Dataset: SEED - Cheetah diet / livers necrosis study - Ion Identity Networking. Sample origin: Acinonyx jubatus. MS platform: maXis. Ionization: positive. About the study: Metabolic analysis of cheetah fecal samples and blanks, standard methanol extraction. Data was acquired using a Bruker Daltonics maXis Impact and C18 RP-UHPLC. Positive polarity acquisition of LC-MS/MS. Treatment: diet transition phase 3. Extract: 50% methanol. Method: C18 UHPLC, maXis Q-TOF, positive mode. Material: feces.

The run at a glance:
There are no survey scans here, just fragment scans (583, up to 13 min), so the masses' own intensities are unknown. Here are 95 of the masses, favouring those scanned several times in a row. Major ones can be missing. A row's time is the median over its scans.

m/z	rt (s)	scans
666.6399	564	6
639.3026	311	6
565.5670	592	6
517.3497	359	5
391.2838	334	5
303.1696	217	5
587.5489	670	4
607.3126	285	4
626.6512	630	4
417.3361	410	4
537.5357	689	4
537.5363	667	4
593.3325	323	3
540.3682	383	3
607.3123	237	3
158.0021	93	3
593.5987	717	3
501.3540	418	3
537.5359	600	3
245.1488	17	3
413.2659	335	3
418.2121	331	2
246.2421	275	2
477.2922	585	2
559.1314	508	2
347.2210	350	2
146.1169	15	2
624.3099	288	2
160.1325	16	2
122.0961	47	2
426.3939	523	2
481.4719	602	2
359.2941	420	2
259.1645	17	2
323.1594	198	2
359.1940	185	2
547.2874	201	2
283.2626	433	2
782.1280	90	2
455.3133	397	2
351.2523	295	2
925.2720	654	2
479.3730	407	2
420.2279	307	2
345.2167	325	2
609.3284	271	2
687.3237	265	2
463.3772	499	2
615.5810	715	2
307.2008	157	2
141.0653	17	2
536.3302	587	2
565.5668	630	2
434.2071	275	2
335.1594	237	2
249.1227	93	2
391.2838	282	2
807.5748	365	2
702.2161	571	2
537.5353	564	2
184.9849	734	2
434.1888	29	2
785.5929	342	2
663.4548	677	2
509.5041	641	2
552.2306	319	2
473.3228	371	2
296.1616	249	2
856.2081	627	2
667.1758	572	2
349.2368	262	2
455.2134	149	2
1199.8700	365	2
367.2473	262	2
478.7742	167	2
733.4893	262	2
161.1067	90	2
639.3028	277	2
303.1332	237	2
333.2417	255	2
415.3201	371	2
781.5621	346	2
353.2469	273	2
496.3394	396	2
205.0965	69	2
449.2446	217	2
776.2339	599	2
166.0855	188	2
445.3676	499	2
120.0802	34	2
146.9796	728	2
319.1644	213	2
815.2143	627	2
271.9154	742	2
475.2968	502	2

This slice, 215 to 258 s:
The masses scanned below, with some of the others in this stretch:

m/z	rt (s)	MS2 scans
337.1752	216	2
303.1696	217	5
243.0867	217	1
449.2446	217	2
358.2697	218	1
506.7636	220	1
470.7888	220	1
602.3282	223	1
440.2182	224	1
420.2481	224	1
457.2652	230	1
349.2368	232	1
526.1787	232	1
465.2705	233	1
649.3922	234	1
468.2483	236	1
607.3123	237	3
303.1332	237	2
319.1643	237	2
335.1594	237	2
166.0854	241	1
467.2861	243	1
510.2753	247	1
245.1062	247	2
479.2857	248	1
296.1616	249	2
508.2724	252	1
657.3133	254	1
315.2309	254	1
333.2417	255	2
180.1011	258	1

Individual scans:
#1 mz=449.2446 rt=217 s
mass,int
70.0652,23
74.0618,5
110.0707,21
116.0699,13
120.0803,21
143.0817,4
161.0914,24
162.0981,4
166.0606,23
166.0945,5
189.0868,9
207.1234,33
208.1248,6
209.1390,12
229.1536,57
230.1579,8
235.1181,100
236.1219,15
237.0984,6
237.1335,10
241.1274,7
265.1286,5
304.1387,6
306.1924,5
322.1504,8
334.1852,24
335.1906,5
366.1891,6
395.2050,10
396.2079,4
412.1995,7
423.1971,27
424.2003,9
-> Probably not a sample metabolite as such: magnesium adduct ion, MgC17H37N4O8+. Confidence 0.81.

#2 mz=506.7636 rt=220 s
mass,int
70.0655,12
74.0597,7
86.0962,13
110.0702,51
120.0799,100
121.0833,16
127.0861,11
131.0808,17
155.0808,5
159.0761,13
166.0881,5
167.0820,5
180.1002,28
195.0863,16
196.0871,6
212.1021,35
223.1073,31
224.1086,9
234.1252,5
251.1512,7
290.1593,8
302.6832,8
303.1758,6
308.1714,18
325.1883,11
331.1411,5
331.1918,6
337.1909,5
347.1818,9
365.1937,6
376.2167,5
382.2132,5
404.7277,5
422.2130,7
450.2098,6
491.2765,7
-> Fragments with one fitting formula: 155.0808 C7H11N2O2+, 131.0808 C5H11N2O2+, 127.0861 C6H11N2O+, 120.0799 C8H10N+, 110.0702 C5H8N3+, 86.0962 C5H12N+, 74.0597 C3H8NO+, 70.0655 C4H8N+. Possible markers: 120.0799 (phenylalanine immonium), 110.0702 (histidine immonium). Formula: undetermined. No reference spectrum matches.

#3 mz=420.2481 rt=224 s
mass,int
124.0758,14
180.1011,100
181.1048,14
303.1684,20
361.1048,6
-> Fragments with one fitting formula: 124.0758 C7H10NO+. Candidate ion formulas, none certain: C22H34N3O5+, score 0.35. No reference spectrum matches.

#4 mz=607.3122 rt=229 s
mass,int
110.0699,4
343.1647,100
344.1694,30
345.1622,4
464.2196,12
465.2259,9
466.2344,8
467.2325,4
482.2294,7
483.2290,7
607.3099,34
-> Likely formula C33H42N4O7 ([M+H]+, ion C33H43N4O7+). Confidence 0.83.
Fragment ions: m/z 607.3099 C33H43N4O7+ (precursor) | m/z 482.2294 C31H32NO4+ | m/z 467.2325 C30H31N2O3+ | m/z 466.2344 C31H32NO3+ | m/z 465.2259 C28H33O6+ | m/z 464.2196 C31H30NO3+ | m/z 343.1647 C19H23N2O4+ | m/z 110.0699 C5H8N3+

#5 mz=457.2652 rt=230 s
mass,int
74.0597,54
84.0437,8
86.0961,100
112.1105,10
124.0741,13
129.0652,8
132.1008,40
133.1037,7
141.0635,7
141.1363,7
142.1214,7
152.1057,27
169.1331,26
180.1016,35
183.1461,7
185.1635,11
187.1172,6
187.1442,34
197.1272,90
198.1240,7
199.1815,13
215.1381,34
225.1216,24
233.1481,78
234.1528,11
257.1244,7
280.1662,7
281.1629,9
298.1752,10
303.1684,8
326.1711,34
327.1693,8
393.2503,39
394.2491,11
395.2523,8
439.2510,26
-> Likely formula C21H36N4O7 ([M+H]+, ion C21H37N4O7+). Confidence 0.75.
Fragment ions: m/z 439.2510 C21H35N4O6+ | m/z 327.1693 C19H23N2O3+ | m/z 298.1752 C14H24N3O4+ | m/z 281.1629 C18H21N2O+ | m/z 233.1481 C10H21N2O4+ | m/z 225.1216 C11H17N2O3+ | m/z 215.1381 C10H19N2O3+ | m/z 197.1272 C10H17N2O2+ | m/z 187.1442 C9H19N2O2+ | m/z 185.1635 C10H21N2O+ | m/z 180.1016 C10H14NO2+ | m/z 169.1331 C9H17N2O+ | m/z 152.1057 C9H14NO+ | m/z 142.1214 C8H16NO+ | m/z 132.1008 C6H14NO2+ | m/z 129.0652 C5H9N2O2+ | m/z 124.0741 C5H8N4+• | m/z 86.0961 C5H12N+ | m/z 84.0437 C4H6NO+ | m/z 74.0597 C3H8NO+

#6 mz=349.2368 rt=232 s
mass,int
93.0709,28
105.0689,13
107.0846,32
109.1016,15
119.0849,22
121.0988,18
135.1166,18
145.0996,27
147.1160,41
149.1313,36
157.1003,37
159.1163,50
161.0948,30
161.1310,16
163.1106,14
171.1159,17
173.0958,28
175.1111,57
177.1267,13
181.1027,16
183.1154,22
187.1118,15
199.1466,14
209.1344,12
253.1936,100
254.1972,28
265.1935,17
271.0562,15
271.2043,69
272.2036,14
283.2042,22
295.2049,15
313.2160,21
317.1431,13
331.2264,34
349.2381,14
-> Likely formula C21H32O4 ([M+H]+, ion C21H33O4+). Confidence 0.80.
Possible structures for C21H32O4 [M+H]+ (probability): CC(=O)C1(O)CCC2C3CCC4CC(O)CCC4(C)C3C(=O)CC21C, p=0.44 | Alfadolone, CC12CC(=O)C3C(CCC4CC(O)CCC43C)C1CCC2C(=O)CO, p=0.30 | CC(=O)C1(O)CCC2C3CC(=O)C4CC(O)CCC4(C)C3CCC21C, p=0.06 | other, p=0.20
Fragment ions: m/z 349.2381 C21H33O4+ (precursor) | m/z 331.2264 C21H31O3+ | m/z 313.2160 C21H29O2+ | m/z 295.2049 C21H27O+ | m/z 283.2042 C20H27O+ | m/z 271.2043 C19H27O+ | m/z 265.1935 C20H25+ | m/z 253.1936 C19H25+ | m/z 199.1466 C15H19+ | m/z 187.1118 C13H15O+ | m/z 183.1154 C14H15+ | m/z 177.1267 C12H17O+ | m/z 175.1111 C12H15O+ | m/z 173.0958 C12H13O+ | m/z 171.1159 C13H15+ | m/z 163.1106 C11H15O+ | m/z 161.1310 C12H17+ | m/z 161.0948 C11H13O+ | m/z 159.1163 C12H15+ | m/z 157.1003 C12H13+ | m/z 149.1313 C11H17+ | m/z 147.1160 C11H15+ | m/z 135.1166 C10H15+ | m/z 119.0849 C9H11+ | m/z 109.1016 C8H13+ | m/z 107.0846 C8H11+ | m/z 105.0689 C8H9+

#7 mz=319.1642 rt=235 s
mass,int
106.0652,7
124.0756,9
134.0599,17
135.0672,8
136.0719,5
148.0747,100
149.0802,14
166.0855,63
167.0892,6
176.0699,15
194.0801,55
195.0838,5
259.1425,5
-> Likely formula C17H22N2O4 ([M+H]+, ion C17H23N2O4+). Confidence 0.88.
Fragment ions: m/z 259.1425 C15H19N2O2+ | m/z 194.0801 C10H12NO3+ | m/z 176.0699 C10H10NO2+ | m/z 166.0855 C9H12NO2+ | m/z 148.0747 C9H10NO+ | m/z 134.0599 C8H8NO+ | m/z 124.0756 C7H10NO+ | m/z 106.0652 C7H8N+

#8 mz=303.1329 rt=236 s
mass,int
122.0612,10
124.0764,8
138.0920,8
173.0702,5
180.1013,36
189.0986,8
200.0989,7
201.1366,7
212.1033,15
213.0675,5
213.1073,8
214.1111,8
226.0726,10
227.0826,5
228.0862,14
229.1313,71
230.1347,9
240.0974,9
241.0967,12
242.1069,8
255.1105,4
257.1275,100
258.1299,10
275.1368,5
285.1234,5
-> Ion formula C16H19N2O4+; adduct and structure open. A better scan would help confirm this. Confidence 0.95.
Fragment ions: m/z 285.1234 C16H17N2O3+ | m/z 275.1368 C15H19N2O3+ | m/z 257.1275 C15H17N2O2+ | m/z 255.1105 C15H15N2O2+ | m/z 241.0967 C14H13N2O2+ | m/z 226.0726 C13H10N2O2+• | m/z 212.1033 C11H16O4+• | m/z 180.1013 C10H14NO2+ | m/z 173.0702 C10H9N2O+

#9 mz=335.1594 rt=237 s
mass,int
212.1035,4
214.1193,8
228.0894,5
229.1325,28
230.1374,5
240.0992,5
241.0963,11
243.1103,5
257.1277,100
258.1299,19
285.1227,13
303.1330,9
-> Likely formula C17H22N2O5 ([M+H]+, ion C17H23N2O5+). Confidence 0.93.
Fragment ions: m/z 303.1330 C16H19N2O4+ | m/z 285.1227 C16H17N2O3+ | m/z 257.1277 C15H17N2O2+ | m/z 241.0963 C14H13N2O2+ | m/z 229.1325 C14H17N2O+

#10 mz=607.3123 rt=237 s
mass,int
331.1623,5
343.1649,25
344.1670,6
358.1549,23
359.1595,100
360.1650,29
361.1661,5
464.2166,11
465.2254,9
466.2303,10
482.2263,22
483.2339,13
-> Likely formula C33H42N4O7 ([M+H]+, ion C33H43N4O7+). Confidence 0.90.
Fragment ions: m/z 482.2263 C26H32N3O6+ | m/z 466.2303 C26H32N3O5+ | m/z 465.2254 C28H33O6+ | m/z 464.2166 C26H30N3O5+ | m/z 359.1595 C19H23N2O5+ | m/z 343.1649 C19H23N2O4+ | m/z 331.1623 C18H23N2O4+

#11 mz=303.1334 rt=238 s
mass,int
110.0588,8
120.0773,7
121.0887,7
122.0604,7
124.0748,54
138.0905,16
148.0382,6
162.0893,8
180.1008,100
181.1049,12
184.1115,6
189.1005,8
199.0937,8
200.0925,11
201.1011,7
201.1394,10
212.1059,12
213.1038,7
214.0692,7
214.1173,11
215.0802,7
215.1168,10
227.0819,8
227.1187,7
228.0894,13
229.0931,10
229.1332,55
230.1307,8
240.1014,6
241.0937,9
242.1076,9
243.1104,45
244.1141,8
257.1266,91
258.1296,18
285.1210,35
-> Likely formula C16H18N2O4 ([M+H]+, ion C16H19N2O4+). Confidence 0.96.
Fragment ions: m/z 285.1210 C16H17N2O3+ | m/z 257.1266 C15H17N2O2+ | m/z 240.1014 C15H14NO2+ | m/z 229.1332 C14H17N2O+ | m/z 228.0894 C13H12N2O2+• | m/z 215.1168 C13H15N2O+ | m/z 215.0802 C12H11N2O2+ | m/z 212.1059 C14H14NO+ | m/z 201.1011 C12H13N2O+ | m/z 189.1005 C11H13N2O+ | m/z 184.1115 C13H14N+ | m/z 180.1008 C10H14NO2+ | m/z 148.0382 C8H6NO2+ | m/z 138.0905 C8H12NO+ | m/z 124.0748 C7H10NO+ | m/z 122.0604 C7H8NO+ | m/z 110.0588 C6H8NO+

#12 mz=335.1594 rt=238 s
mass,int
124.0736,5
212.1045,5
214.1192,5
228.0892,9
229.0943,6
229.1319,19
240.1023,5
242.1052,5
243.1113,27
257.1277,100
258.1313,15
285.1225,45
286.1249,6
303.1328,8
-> Likely formula C17H22N2O5 ([M+H]+, ion C17H23N2O5+). Confidence 0.95.
Fragment ions: m/z 303.1328 C16H19N2O4+ | m/z 285.1225 C16H17N2O3+ | m/z 257.1277 C15H17N2O2+ | m/z 243.1113 C14H15N2O2+ | m/z 229.1319 C14H17N2O+

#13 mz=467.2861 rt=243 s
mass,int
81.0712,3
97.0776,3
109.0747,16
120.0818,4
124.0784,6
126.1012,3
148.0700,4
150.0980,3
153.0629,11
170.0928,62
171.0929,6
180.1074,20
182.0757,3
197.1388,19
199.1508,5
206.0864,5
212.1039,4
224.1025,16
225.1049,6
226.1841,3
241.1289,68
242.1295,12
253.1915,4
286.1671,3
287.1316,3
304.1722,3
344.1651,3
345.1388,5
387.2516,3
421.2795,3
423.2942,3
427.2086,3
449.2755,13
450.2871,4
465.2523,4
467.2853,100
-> Likely formula C23H38N4O6 ([M+H]+, ion C23H39N4O6+). Confidence 0.94.
Possible structures for C23H38N4O6 [M+H]+ (probability): Cn1cncc1CC(NC(=O)CCNC(=O)CCCCCCCCCCCC(=O)O)C(=O)O (in silico), p=0.22 | other, p=0.78
Fragment ions: m/z 467.2853 C23H39N4O6+ (precursor) | m/z 449.2755 C23H37N4O5+ | m/z 423.2942 C22H39N4O4+ | m/z 421.2795 C22H37N4O4+ | m/z 241.1289 C10H17N4O3+ | m/z 224.1025 C10H14N3O3+ | m/z 197.1388 C9H17N4O+ | m/z 182.0757 C4H12N3O5+ | m/z 126.1012 C6H12N3+ | m/z 109.0747 C6H9N2+

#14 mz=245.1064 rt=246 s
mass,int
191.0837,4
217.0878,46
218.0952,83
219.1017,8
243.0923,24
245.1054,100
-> Likely formula C17H12N2 ([M+H]+, ion C17H13N2+). Confidence 0.98.
Fragment ions: m/z 245.1054 C17H13N2+ (precursor) | m/z 218.0952 C16H12N+ | m/z 217.0878 C16H11N+•

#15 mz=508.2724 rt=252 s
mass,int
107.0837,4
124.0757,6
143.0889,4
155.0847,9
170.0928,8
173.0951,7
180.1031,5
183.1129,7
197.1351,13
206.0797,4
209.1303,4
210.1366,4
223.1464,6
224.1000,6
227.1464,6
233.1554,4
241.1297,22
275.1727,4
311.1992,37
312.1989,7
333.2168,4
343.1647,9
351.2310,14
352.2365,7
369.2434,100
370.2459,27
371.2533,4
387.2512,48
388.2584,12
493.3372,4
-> Tentative composition C27H42NO6S+. Confidence 0.67.
Fragment ions: m/z 388.2584 C24H36O4+• | m/z 387.2512 C24H35O4+ | m/z 369.2434 C21H37O3S+ | m/z 351.2310 C24H31O2+ | m/z 312.1989 C17H30NO2S+ | m/z 311.1992 C21H27O2+ | m/z 241.1297 C12H19NO4+• | m/z 233.1554 C12H25O2S+ | m/z 227.1464 C13H23OS+ | m/z 223.1464 C17H19+ | m/z 206.0797 C11H12NO3+ | m/z 197.1351 C12H21S+ | m/z 173.0951 C12H13O+ | m/z 155.0847 C12H11+ | m/z 143.0889 C8H15S+ | m/z 124.0757 C7H10NO+

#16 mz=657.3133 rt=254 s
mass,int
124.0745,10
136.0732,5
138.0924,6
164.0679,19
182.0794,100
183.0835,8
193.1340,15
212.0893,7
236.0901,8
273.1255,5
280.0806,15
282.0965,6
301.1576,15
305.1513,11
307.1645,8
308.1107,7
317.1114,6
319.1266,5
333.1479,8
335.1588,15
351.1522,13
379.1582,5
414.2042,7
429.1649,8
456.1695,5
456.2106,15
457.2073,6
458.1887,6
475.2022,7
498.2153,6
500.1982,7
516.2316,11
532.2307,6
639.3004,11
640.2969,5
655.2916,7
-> Formula only (level 4): C32H39F3N8O4, [M+H]+.
Fragment ions: m/z 639.3004 C32H38F3N8O3+ | m/z 500.1982 C24H25F3N7O2+ | m/z 282.0965 C14H12N5O2+ | m/z 193.1340 C8H18FN2O2+ | m/z 138.0924 C5H13FNO2+ | m/z 124.0745 C7H10NO+

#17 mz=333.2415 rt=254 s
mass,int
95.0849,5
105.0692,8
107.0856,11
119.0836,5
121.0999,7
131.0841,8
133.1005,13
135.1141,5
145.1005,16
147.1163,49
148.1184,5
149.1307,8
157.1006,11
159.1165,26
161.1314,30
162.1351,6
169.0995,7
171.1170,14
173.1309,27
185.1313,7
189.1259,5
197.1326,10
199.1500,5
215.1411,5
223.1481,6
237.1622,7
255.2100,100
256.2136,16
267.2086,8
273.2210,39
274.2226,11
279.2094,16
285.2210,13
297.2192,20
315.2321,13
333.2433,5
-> Level 3: related to the [M+H-2H2O]+ ion of 5beta-Bufol, CC(CCCC(C)(O)CO)C1CCC2C3C(O)CC4CC(O)CCC4(C)C3CC(O)C12C, with -C6H12 (-84.0939 Da). Ion formula C21H33O3+. The formula is firmer than the structure.
Fragment ions: m/z 333.2433 C21H33O3+ (precursor) | m/z 315.2321 C21H31O2+ | m/z 297.2192 C21H29O+ | m/z 279.2094 C21H27+ | m/z 273.2210 C19H29O+ | m/z 267.2086 C20H27+ | m/z 255.2100 C19H27+ | m/z 215.1411 C15H19O+ | m/z 189.1259 C13H17O+ | m/z 185.1313 C14H17+ | m/z 173.1309 C13H17+ | m/z 171.1170 C13H15+ | m/z 169.0995 C13H13+ | m/z 161.1314 C12H17+ | m/z 159.1165 C12H15+ | m/z 157.1006 C12H13+ | m/z 147.1163 C11H15+ | m/z 145.1005 C11H13+ | m/z 133.1005 C10H13+ | m/z 131.0841 C10H11+ | m/z 121.0999 C9H13+ | m/z 107.0856 C8H11+ | m/z 105.0692 C8H9+ | m/z 95.0849 C7H11+

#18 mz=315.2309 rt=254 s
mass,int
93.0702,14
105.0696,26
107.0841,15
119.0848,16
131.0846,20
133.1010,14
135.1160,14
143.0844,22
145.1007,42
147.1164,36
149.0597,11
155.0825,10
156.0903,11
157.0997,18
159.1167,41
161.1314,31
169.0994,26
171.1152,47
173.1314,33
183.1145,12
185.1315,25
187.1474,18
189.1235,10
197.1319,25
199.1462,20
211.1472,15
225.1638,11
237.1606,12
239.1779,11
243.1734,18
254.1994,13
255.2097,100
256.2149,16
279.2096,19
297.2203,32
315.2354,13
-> Ion formula C21H31O2+; adduct and structure open. Confidence 1.00.
Fragment ions: m/z 297.2203 C21H29O+ | m/z 279.2096 C21H27+ | m/z 255.2097 C19H27+ | m/z 243.1734 C17H23O+ | m/z 239.1779 C18H23+ | m/z 225.1638 C17H21+ | m/z 211.1472 C16H19+ | m/z 197.1319 C15H17+ | m/z 187.1474 C14H19+ | m/z 185.1315 C14H17+ | m/z 173.1314 C13H17+ | m/z 171.1152 C13H15+ | m/z 161.1314 C12H17+ | m/z 159.1167 C12H15+ | m/z 157.0997 C12H13+ | m/z 149.0597 C9H9O2+ | m/z 147.1164 C11H15+ | m/z 145.1007 C11H13+ | m/z 143.0844 C11H11+ | m/z 135.1160 C10H15+ | m/z 133.1010 C10H13+ | m/z 131.0846 C10H11+ | m/z 119.0848 C9H11+ | m/z 105.0696 C8H9+ | m/z 93.0702 C7H9+

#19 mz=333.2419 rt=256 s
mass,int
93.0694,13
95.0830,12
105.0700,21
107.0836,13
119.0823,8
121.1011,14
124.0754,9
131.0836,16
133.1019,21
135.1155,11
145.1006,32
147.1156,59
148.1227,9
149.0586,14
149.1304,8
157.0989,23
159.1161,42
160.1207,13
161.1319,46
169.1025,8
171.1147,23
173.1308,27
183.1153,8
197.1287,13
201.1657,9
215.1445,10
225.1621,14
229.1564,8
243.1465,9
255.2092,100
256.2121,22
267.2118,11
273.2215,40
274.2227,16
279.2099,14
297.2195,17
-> Ion formula C21H33O3+; adduct and structure open. Confidence 1.00. Class: Steroids and steroid derivatives.
Possible structures for C21H32O3 [M+H]+ (probability): 17alpha-hydroxypregnenolone, CC(=O)C1(O)CCC2C3CC=C4CC(O)CCC4(C)C3CCC21C, p=0.24 | CC(=O)C12OC1CC1C3CCC4CC(O)CCC4(C)C3CCC12C, p=0.08 | Epiandrosterone acetate, CC(=O)OC1CCC2(C)C(CCC3C4CCC(=O)C4(C)CCC32)C1, p=0.07 | Dihydrotestosterone acetate, CC(=O)OC1CCC2C3CCC4CC(=O)CCC4(C)C3CCC12C, p=0.05 | CC(=O)OC1CCC2C3CCC4CC(=O)CCC4C3(C)CCC12C, p=0.05 | other, p=0.51
Fragment ions: m/z 297.2195 C21H29O+ | m/z 279.2099 C21H27+ | m/z 273.2215 C19H29O+ | m/z 255.2092 C19H27+ | m/z 183.1153 C14H15+ | m/z 173.1308 C13H17+ | m/z 161.1319 C12H17+ | m/z 159.1161 C12H15+ | m/z 149.0586 C9H9O2+ | m/z 147.1156 C11H15+ | m/z 145.1006 C11H13+ | m/z 135.1155 C10H15+ | m/z 121.1011 C9H13+ | m/z 105.0700 C8H9+ | m/z 93.0694 C7H9+

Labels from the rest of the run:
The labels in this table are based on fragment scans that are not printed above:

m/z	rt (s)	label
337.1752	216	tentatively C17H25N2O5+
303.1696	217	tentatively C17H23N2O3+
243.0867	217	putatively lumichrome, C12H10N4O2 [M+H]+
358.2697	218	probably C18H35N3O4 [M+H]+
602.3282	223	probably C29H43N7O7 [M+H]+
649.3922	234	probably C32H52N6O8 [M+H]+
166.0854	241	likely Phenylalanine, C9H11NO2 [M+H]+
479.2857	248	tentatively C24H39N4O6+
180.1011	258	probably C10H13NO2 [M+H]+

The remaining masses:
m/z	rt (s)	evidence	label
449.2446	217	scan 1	probably a magnesium adduct ion
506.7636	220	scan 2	unassigned
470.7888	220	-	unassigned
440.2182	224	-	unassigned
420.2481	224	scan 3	unassigned
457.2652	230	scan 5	probably C21H36N4O7 [M+H]+
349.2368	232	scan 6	probably C21H32O4 [M+H]+
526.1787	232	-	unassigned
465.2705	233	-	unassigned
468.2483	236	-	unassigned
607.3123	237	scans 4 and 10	probably C33H42N4O7 [M+H]+
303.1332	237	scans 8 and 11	probably C16H18N2O4 [M+H]+
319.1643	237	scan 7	probably C17H22N2O4 [M+H]+
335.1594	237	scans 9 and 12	probably C17H22N2O5 [M+H]+
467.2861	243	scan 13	probably C23H38N4O6 [M+H]+
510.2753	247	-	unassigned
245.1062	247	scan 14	probably C17H12N2 [M+H]+
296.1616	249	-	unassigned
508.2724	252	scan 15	tentatively C27H42NO6S+
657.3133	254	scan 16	probably C32H39F3N8O4 [M+H]+
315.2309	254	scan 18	C21H31O2+
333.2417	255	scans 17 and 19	C21H33O3+